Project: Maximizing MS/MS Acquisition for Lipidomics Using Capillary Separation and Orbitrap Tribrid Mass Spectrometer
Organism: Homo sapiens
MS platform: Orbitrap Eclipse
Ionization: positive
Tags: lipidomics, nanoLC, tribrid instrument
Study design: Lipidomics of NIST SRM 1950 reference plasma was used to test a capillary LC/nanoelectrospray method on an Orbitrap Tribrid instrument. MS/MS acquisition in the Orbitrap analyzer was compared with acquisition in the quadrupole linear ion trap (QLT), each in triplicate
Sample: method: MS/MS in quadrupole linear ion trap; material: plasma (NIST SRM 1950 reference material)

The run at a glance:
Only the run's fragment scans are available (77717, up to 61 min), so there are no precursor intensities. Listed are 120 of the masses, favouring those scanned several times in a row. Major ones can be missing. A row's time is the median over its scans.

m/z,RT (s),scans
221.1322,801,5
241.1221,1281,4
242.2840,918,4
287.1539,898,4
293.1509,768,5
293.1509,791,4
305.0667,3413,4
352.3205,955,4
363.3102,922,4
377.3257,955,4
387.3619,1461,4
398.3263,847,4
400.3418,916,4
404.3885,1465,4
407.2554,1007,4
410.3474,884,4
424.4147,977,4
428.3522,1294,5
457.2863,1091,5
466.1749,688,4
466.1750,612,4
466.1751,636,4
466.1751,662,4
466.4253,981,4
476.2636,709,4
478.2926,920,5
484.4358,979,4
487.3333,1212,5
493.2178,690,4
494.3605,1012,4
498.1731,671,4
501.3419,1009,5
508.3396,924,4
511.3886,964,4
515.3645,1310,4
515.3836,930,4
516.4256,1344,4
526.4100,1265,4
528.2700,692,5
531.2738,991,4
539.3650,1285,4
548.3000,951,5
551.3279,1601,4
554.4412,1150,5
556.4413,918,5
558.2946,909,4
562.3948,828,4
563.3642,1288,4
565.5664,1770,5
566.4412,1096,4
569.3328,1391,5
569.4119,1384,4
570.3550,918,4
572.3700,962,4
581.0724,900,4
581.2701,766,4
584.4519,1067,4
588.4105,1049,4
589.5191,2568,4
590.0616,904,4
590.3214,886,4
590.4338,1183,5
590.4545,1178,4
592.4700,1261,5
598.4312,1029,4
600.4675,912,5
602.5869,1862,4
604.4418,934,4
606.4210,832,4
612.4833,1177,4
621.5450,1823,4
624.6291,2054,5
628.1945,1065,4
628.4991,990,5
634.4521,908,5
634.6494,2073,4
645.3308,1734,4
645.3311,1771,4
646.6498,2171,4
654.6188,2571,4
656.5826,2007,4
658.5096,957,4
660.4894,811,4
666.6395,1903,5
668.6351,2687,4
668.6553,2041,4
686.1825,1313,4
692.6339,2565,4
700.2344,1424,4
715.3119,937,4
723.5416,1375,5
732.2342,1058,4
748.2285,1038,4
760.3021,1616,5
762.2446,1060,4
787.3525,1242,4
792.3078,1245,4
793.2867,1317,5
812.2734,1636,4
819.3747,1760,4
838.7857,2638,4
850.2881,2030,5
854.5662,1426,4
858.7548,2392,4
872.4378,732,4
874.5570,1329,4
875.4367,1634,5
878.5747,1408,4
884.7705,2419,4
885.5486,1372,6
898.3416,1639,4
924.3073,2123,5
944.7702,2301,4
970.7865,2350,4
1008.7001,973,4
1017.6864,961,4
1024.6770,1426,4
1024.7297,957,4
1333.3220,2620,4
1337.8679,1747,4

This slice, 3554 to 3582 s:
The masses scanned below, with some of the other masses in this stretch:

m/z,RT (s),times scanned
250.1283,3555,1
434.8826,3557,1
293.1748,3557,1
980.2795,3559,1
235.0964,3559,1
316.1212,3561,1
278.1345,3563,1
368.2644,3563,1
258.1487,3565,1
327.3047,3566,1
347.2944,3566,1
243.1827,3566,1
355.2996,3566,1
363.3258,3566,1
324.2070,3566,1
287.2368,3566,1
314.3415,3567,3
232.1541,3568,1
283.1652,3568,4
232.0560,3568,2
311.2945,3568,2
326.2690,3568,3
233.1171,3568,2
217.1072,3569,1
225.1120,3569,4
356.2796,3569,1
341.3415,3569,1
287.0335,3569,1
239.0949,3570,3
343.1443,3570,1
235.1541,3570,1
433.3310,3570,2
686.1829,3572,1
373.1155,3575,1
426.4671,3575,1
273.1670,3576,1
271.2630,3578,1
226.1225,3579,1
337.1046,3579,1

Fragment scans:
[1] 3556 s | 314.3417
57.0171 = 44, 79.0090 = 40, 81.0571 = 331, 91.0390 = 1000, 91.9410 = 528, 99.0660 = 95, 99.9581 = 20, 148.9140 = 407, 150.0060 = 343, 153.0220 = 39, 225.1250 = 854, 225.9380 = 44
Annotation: Unassigned.

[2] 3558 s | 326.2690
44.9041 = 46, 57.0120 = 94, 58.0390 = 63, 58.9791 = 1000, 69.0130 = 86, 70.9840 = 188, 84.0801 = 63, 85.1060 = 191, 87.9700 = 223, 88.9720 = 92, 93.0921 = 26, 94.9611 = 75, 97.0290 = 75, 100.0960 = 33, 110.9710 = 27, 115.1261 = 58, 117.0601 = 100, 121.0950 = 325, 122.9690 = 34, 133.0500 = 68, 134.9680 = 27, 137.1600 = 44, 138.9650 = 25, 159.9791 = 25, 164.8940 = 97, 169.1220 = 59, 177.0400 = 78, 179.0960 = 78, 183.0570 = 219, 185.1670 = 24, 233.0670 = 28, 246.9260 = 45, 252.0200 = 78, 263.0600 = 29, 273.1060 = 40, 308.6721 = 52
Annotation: Ion formula probably C19H36NO3+. Much of the strong signal is not assigned to this ion.

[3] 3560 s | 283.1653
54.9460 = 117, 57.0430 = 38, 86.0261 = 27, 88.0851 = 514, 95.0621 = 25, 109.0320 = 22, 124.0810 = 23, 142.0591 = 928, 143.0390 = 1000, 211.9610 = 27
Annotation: Ion formula probably C14H23N2O4+. This scan alone may not settle the call. Much of the strong signal is not assigned to this ion.

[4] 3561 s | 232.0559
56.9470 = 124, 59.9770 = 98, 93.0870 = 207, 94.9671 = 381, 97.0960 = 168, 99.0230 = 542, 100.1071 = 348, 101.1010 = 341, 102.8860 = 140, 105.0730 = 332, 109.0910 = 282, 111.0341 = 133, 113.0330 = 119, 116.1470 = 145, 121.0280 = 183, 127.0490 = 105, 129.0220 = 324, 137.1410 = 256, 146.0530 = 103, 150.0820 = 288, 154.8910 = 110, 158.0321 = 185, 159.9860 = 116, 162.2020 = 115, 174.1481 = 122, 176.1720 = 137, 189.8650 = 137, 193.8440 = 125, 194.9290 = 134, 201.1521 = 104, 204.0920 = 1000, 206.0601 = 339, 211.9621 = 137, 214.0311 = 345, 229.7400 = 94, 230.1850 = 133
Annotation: No confident match or formula.

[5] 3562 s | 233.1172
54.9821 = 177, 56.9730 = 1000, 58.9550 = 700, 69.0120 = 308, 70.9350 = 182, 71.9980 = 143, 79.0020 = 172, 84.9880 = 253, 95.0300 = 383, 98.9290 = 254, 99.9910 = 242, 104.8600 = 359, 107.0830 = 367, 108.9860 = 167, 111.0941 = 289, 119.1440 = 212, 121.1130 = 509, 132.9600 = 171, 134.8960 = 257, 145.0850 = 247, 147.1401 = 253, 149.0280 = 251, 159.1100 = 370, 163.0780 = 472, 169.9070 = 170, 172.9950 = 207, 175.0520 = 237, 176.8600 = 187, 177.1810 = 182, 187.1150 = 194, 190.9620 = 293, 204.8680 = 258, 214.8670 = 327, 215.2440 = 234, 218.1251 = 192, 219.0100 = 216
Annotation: Ion formula probably C14H17O3+. Much of the strong signal is not assigned to this ion.

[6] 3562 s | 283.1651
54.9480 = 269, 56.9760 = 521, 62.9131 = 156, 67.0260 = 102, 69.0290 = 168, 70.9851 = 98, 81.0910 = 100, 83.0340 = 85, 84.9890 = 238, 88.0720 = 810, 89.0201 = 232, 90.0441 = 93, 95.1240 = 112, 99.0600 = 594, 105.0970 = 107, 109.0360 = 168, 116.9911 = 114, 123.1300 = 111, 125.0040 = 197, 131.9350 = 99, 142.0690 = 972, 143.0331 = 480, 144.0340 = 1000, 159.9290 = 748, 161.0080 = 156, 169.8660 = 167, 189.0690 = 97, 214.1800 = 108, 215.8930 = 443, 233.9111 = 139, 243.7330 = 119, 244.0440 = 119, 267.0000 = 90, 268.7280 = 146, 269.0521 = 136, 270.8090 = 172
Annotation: Ion formula probably C14H23N2O4+. This scan alone may not settle the call. Much of the strong signal is not assigned to this ion.

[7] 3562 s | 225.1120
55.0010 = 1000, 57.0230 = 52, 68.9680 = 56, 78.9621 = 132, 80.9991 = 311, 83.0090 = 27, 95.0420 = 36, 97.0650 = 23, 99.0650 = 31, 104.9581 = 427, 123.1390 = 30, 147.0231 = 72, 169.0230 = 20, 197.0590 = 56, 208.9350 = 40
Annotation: The ion is C12H17O4+. This scan alone may not settle the call. Much of the strong signal is not assigned to this ion.

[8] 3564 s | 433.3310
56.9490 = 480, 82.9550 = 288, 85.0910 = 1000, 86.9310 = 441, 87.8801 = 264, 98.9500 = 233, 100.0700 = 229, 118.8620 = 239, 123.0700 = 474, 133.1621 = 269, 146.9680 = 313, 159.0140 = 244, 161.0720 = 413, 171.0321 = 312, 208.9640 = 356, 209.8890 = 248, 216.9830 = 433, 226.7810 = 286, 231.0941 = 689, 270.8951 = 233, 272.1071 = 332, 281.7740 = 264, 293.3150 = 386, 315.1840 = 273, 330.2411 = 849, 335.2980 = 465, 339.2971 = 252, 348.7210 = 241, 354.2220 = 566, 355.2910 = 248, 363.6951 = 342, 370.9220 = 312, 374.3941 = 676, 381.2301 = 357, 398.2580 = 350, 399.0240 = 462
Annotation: Ion formula probably C27H45O4+. Much of the strong signal is not assigned to this ion.

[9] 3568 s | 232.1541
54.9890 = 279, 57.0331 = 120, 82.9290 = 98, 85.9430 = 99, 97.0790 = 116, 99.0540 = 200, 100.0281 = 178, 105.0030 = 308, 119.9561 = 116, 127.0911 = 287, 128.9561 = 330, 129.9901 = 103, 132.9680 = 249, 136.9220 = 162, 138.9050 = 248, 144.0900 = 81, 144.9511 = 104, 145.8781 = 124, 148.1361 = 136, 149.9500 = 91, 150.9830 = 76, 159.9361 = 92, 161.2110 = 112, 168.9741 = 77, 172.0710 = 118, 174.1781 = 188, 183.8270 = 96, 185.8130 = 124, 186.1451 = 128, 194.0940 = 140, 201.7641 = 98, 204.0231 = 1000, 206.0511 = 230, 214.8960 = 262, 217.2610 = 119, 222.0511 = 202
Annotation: No annotation.

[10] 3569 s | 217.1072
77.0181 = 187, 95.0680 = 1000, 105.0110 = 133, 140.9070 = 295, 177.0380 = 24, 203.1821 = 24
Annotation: Ion formula probably C10H17O5+. Another ion of the same compound would help confirm this. Much of the strong signal is not assigned to this ion.

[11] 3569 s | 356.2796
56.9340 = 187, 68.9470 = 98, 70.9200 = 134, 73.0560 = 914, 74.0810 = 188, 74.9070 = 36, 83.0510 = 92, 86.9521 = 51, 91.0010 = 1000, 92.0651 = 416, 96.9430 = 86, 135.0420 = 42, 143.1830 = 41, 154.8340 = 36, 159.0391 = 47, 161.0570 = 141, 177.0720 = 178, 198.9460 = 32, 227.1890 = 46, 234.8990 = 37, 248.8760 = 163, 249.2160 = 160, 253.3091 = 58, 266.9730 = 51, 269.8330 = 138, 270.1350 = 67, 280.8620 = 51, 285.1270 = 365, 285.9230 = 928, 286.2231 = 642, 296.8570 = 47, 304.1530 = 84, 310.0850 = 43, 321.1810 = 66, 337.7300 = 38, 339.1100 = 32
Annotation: Ion formula probably C20H38NO4+. Much of the strong signal is not assigned to this ion.

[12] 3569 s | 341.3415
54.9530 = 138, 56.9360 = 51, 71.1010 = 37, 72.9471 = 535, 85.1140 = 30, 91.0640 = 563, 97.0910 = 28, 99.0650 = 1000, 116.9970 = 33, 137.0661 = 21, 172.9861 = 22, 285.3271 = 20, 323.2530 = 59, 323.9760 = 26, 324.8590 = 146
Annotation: Ion formula probably C22H45O2+. Much of the strong signal is not assigned to this ion.

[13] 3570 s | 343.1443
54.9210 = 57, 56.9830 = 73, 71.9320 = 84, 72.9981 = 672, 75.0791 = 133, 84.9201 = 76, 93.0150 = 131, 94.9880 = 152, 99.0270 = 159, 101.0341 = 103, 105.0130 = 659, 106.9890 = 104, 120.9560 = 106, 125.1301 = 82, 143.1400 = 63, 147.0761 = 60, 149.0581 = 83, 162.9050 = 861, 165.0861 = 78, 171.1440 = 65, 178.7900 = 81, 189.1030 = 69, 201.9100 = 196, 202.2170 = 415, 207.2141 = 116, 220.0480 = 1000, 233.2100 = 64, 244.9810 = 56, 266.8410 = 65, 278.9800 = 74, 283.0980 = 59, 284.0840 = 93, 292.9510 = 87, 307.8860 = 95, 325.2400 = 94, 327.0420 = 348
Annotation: Unknown.

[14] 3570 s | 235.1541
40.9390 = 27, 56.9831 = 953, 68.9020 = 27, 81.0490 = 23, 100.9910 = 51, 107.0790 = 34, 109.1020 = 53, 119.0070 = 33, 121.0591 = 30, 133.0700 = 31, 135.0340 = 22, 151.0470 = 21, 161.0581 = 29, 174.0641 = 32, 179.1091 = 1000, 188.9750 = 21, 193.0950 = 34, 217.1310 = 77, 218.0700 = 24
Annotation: The ion is C11H23O5+. This scan alone may not settle the call.

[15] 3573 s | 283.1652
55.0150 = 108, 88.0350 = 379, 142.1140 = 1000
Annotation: Ion formula probably C14H23N2O4+. This scan alone may not settle the call. Much of the strong signal is not assigned to this ion.

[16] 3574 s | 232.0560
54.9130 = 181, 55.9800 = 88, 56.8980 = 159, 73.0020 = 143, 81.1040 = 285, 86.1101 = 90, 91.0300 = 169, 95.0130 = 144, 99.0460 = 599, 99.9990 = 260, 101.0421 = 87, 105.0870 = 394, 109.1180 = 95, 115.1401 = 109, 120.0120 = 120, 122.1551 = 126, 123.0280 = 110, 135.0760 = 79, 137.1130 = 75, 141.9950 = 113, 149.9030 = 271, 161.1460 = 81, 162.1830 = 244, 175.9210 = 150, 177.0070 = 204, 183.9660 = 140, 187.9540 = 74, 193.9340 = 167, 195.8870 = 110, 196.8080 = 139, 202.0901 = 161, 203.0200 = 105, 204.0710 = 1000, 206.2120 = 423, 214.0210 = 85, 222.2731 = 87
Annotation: Unassigned.

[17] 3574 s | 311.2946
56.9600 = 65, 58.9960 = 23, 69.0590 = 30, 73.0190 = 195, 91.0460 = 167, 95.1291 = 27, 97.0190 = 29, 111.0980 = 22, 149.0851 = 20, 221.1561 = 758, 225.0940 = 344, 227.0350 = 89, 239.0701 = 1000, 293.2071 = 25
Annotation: Ion formula probably C20H39O2+. Much of the strong signal is not assigned to this ion.

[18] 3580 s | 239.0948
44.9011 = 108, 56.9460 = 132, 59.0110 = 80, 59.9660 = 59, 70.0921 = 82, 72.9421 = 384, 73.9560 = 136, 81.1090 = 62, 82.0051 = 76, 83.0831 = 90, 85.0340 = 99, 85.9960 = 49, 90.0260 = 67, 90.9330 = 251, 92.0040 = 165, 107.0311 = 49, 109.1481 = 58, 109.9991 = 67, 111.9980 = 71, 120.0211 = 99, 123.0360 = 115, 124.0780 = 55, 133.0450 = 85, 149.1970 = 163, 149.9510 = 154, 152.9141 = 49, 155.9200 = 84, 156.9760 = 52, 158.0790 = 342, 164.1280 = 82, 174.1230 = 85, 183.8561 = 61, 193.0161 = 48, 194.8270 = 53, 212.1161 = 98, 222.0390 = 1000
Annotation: Not annotated.

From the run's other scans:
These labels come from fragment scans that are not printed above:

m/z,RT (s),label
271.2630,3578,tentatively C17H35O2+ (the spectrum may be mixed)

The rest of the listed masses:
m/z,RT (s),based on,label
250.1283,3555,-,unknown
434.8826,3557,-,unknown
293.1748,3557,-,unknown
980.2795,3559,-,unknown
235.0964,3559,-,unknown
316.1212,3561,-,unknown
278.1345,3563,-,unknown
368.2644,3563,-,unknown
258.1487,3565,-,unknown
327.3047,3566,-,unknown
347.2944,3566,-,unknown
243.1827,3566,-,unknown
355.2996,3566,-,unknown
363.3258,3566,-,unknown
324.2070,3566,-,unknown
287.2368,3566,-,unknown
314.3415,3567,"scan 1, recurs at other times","unknown (perhaps background, or a peak's tail)"
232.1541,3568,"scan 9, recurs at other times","unknown (perhaps background, or a peak's tail)"
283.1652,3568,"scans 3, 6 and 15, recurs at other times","tentatively C14H23N2O4+ (the spectrum may be mixed) (perhaps background, or a peak's tail)"
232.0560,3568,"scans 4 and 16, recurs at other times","unknown (perhaps background, or a peak's tail)"
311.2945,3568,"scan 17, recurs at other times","tentatively C20H39O2+ (the spectrum may be mixed) (perhaps background, or a peak's tail)"
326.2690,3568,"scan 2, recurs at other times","tentatively C19H36NO3+ (the spectrum may be mixed) (perhaps background, or a peak's tail)"
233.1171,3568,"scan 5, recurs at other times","tentatively C14H17O3+ (the spectrum may be mixed) (perhaps background, or a peak's tail)"
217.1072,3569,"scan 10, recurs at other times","tentatively C10H17O5+ (the spectrum may be mixed) (perhaps background, or a peak's tail)"
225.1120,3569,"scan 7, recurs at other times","probably C12H17O4+ (the spectrum may be mixed) (perhaps background, or a peak's tail)"
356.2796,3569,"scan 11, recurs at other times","tentatively C20H38NO4+ (the spectrum may be mixed) (perhaps background, or a peak's tail)"
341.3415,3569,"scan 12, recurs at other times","tentatively C22H45O2+ (the spectrum may be mixed) (perhaps background, or a peak's tail)"
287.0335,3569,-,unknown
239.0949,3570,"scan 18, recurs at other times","unknown (perhaps background, or a peak's tail)"
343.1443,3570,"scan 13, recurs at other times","unknown (perhaps background, or a peak's tail)"
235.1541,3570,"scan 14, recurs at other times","probably C11H23O5+ (perhaps background, or a peak's tail)"
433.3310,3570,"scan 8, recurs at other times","tentatively C27H45O4+ (the spectrum may be mixed) (perhaps background, or a peak's tail)"
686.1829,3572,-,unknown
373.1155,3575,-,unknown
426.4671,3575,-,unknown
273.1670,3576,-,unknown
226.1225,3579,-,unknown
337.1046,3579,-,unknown